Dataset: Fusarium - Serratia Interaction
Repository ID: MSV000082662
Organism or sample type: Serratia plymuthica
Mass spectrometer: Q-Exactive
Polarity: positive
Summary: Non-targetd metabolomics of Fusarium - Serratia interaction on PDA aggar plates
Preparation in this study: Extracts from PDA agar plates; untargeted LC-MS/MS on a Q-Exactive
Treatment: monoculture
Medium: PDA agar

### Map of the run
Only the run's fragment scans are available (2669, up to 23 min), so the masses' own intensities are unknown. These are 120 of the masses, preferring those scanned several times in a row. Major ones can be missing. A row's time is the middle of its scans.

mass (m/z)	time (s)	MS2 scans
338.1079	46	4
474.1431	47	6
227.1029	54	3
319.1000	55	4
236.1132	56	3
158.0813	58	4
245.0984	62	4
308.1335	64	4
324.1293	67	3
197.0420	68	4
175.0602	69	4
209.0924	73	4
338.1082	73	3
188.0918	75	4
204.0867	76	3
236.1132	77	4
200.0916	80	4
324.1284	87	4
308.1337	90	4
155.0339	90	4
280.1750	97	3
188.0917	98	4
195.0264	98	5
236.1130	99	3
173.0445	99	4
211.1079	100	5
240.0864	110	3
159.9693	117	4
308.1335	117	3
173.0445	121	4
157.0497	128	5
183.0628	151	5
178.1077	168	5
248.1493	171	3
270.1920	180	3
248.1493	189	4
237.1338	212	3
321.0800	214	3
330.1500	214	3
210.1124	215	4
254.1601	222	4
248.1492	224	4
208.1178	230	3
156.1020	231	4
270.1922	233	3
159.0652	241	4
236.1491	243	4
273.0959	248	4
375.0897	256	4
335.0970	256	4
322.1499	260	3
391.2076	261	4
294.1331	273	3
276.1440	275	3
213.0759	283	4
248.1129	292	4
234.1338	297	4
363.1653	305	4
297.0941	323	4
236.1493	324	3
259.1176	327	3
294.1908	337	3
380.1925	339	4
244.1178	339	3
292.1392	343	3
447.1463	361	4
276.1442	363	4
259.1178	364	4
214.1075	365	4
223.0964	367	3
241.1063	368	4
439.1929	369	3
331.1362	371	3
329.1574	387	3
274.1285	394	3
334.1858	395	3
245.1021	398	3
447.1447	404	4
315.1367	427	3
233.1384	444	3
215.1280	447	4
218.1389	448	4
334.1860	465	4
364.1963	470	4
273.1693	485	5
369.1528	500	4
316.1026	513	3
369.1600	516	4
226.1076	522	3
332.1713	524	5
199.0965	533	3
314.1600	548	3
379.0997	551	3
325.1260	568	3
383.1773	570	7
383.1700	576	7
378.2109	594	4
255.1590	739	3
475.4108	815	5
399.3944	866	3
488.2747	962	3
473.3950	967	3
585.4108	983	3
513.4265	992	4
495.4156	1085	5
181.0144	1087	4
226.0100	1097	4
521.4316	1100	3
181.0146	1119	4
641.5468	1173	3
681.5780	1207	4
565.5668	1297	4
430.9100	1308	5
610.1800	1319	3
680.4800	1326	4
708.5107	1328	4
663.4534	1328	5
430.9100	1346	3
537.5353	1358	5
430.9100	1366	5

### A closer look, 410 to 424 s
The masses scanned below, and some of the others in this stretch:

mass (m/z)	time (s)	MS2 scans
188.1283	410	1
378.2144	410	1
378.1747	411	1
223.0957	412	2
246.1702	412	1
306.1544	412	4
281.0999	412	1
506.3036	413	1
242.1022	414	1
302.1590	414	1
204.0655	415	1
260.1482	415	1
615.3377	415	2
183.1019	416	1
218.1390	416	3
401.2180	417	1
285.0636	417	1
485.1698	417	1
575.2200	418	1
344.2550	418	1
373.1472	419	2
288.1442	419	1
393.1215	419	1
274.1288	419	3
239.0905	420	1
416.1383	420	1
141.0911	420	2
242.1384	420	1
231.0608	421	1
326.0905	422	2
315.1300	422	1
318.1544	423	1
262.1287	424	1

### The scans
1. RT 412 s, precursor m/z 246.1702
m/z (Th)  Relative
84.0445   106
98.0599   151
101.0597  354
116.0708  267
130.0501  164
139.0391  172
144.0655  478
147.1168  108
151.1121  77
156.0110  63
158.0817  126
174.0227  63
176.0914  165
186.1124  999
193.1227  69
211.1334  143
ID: Ion formula C12H24NO4+; adduct and structure open. Confidence 1.00.
Annotated peaks:
- 84.0445 = C4H6NO+
- 98.0599 = C5H8NO+
- 101.0597 = C5H9O2+
- 116.0708 = C5H10NO2+
- 130.0501 = C5H8NO3+
- 144.0655 = C6H10NO3+
- 147.1168 = C11H15+
- 151.1121 = C10H15O+
- 158.0817 = C7H12NO3+
- 176.0914 = C7H14NO4+
- 186.1124 = C9H16NO3+
- 193.1227 = C12H17O2+
- 211.1334 = C12H19O3+

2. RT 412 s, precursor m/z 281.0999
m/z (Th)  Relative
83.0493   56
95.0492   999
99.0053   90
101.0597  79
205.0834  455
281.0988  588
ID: C12H18NaO6+; most likely C12H18O6 as [M+Na]+. No structure assigned. Confidence 0.73.
Annotated peaks:
- 83.0493 = C5H7O+
- 95.0492 = C6H7O+
- 99.0053 = C2H4NaO3+
- 101.0597 = C5H9O2+
- 205.0834 = C10H14NaO3+
- 281.0988 = C12H18NaO6+ (precursor)

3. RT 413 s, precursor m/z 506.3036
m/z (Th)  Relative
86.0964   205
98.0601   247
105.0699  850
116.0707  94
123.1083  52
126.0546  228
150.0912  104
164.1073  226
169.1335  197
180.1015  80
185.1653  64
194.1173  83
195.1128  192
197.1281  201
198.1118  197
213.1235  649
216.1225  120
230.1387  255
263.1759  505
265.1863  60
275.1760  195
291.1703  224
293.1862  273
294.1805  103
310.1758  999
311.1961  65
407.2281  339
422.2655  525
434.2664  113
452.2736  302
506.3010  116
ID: Mass differences fit 3 H2O to 452.2736. By mass alone: 164.1073 C10H14NO+, 116.0707 C5H10NO2+, 105.0699 C8H9+, 98.0601 C5H8NO+, 86.0964 C5H12N+. Commonly read as 86.0964 (leucine or isoleucine immonium), though other structures fit.

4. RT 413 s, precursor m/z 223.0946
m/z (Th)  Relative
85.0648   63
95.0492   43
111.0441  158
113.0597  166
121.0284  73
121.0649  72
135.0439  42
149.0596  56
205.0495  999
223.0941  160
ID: Ion formula C10H16NaO4+; adduct and structure open. Another ion of the same compound would help confirm this. Much of the strong signal is not assigned to this ion.

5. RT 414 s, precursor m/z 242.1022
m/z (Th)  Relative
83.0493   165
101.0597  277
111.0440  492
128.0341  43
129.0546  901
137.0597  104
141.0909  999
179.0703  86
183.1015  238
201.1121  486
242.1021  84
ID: Ion formula C11H16NO5+; adduct and structure open. Confidence 0.99.
Annotated peaks:
- 83.0493 = C5H7O+
- 101.0597 = C5H9O2+
- 111.0440 = C6H7O2+
- 128.0341 = C5H6NO3+
- 129.0546 = C6H9O3+
- 137.0597 = C8H9O2+
- 141.0909 = C8H13O2+
- 179.0703 = C10H11O3+
- 183.1015 = C10H15O3+
- 242.1021 = C11H16NO5+ (precursor)

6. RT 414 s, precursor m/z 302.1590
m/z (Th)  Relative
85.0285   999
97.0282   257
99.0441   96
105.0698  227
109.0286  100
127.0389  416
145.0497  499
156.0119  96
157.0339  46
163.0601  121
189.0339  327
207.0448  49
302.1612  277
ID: [M+NH4]+ of C14H20O6; probably Phenylethyl 2-Glucoside, OCC1OC(OCCc2ccccc2)C(O)C(O)C1O or a near isomer. Confidence 0.89. Likely class: Organooxygen compounds.
Annotated peaks:
- 85.0285 = C4H5O2+
- 97.0282 = C5H5O2+
- 99.0441 = C5H7O2+
- 105.0698 = C8H9+
- 109.0286 = C6H5O2+
- 127.0389 = C6H7O3+
- 145.0497 = C6H9O4+
- 163.0601 = C6H11O5+
- 302.1612 = C14H24NO6+ (precursor)

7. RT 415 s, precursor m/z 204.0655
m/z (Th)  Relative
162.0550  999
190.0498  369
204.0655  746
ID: C11H10NO3+; most likely C11H9NO3 as [M+H]+. No structure assigned. Confidence 0.98. Likely class: Quinolines and derivatives.
Possible structures for C11H9NO3 [M+H]+ (probability):
- methyl 4-oxo-1H-quinoline-2-carboxylate, COC(=O)c1cc(=O)c2ccccc2[nH]1 (25%)
- not listed (75%)
Annotated peaks:
- 162.0550 = C9H8NO2+
- 190.0498 = C10H8NO3+
- 204.0655 = C11H10NO3+ (precursor)

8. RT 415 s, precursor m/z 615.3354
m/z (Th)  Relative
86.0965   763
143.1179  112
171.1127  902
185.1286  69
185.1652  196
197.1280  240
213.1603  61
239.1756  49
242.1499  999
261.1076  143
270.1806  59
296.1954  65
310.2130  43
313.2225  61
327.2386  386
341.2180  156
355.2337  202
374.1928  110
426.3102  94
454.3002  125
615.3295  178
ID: Candidate ion formulas, none certain: C27H47N6O10+ 0.14. By mass alone: 143.1179 C7H15N2O+, 86.0965 C5H12N+. Commonly read as 86.0965 (leucine or isoleucine immonium), though other structures fit.

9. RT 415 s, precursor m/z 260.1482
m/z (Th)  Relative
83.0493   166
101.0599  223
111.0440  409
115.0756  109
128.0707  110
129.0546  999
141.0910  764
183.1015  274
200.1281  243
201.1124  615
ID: Ion formula probably C12H22NO5+. Confidence 0.77.
Annotated peaks:
- 83.0493 = C5H7O+
- 101.0599 = C5H9O2+
- 111.0440 = C6H7O2+
- 115.0756 = C6H11O2+
- 128.0707 = C6H10NO2+
- 129.0546 = C6H9O3+
- 141.0910 = C8H13O2+
- 183.1015 = C10H15O3+
- 200.1281 = C10H18NO3+
- 201.1124 = C10H17O4+

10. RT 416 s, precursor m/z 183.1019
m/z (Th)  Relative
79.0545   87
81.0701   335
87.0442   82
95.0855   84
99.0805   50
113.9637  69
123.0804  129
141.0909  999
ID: Ion formula C10H15O3+; adduct and structure open. Confidence 0.98.
Annotated peaks:
- 79.0545 = C6H7+
- 81.0701 = C6H9+
- 87.0442 = C4H7O2+
- 95.0855 = C7H11+
- 99.0805 = C6H11O+
- 123.0804 = C8H11O+
- 141.0909 = C8H13O2+

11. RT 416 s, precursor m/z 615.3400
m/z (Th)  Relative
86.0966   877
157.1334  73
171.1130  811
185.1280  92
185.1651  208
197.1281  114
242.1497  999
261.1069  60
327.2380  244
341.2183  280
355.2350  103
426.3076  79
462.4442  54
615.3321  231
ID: By mass alone: 171.1130 C8H15N2O2+, 86.0966 C5H12N+. Commonly read as 86.0966 (leucine or isoleucine immonium), though other structures fit.

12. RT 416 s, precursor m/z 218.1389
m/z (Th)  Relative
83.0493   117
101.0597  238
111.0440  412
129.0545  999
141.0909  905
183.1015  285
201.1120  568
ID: Ion formula C10H20NO4+; adduct and structure open. Confidence 1.00.
Annotated peaks:
- 83.0493 = C5H7O+
- 101.0597 = C5H9O2+
- 111.0440 = C6H7O2+
- 129.0545 = C6H9O3+
- 141.0909 = C8H13O2+
- 183.1015 = C10H15O3+
- 201.1120 = C10H17O4+

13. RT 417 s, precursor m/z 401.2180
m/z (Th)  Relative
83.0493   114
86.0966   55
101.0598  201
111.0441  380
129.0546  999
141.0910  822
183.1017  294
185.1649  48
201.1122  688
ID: Ion formula C20H33O8+; adduct and structure open. Confidence 1.00. Likely class: Carboxylic acids and derivatives.
Annotated peaks:
- 83.0493 = C5H7O+
- 101.0598 = C5H9O2+
- 111.0441 = C6H7O2+
- 129.0546 = C6H9O3+
- 141.0910 = C8H13O2+
- 183.1017 = C10H15O3+
- 201.1122 = C10H17O4+

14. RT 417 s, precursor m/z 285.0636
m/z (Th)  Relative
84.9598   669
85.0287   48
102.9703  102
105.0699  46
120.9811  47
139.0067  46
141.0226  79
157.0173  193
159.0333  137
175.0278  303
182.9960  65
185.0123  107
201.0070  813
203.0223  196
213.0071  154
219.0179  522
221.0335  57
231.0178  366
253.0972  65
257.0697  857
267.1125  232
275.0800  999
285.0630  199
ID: Likely calcium adduct ion: CaC11H17O6+. Confidence 0.57.

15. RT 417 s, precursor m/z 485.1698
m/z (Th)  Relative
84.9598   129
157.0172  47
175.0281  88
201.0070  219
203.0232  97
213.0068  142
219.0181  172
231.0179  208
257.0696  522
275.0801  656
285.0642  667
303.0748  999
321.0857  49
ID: Candidate ion formulas, none certain: C21H35KO8P+ 0.32; C20H29N4O8S+ 0.11.

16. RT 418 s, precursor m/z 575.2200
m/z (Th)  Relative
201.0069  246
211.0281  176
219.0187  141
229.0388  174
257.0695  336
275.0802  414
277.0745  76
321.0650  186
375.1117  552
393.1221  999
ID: Candidate ion formulas, none certain: C26H41O10P2+ 0.08.

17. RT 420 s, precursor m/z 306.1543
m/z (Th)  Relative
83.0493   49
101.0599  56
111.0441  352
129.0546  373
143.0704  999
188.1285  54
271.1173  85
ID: Ion formula C13H24NO7+; adduct and structure open. Confidence 1.00.
Annotated peaks:
- 83.0493 = C5H7O+
- 101.0599 = C5H9O2+
- 111.0441 = C6H7O2+
- 129.0546 = C6H9O3+
- 143.0704 = C7H11O3+
- 188.1285 = C9H18NO3+
- 271.1173 = C13H19O6+

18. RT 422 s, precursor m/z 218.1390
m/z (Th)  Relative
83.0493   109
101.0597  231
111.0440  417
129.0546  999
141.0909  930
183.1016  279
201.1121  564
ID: Ion formula C10H20NO4+; adduct and structure open. Confidence 1.00.
Annotated peaks:
- 83.0493 = C5H7O+
- 101.0597 = C5H9O2+
- 111.0440 = C6H7O2+
- 129.0546 = C6H9O3+
- 141.0909 = C8H13O2+
- 183.1016 = C10H15O3+
- 201.1121 = C10H17O4+

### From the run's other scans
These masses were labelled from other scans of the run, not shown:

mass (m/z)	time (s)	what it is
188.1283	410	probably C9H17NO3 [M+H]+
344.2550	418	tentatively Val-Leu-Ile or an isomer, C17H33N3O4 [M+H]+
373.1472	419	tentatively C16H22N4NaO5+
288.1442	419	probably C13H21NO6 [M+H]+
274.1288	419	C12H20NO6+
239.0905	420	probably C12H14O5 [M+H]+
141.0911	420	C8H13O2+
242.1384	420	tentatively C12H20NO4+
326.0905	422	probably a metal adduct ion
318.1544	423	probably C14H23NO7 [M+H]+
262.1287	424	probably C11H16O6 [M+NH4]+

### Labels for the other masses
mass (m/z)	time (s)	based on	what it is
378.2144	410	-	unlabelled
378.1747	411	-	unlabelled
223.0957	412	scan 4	probably C10H16NaO4+ (the spectrum may be mixed)
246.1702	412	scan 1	C12H24NO4+
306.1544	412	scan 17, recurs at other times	C13H24NO7+ (perhaps background, or a peak's tail)
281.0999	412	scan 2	probably C12H18O6 [M+Na]+
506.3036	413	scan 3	unlabelled
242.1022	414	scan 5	C11H16NO5+
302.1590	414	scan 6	likely Phenylethyl 2-Glucoside or an isomer, C14H20O6 [M+NH4]+
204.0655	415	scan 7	probably C11H9NO3 [M+H]+
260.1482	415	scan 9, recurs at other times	tentatively C12H22NO5+ (perhaps background, or a peak's tail)
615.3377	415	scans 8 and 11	unlabelled
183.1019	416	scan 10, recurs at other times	C10H15O3+ (perhaps background, or a peak's tail)
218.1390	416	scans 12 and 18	C10H20NO4+
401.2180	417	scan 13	C20H33O8+
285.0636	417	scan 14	probably a calcium adduct ion
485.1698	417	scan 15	unlabelled
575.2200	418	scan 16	unlabelled
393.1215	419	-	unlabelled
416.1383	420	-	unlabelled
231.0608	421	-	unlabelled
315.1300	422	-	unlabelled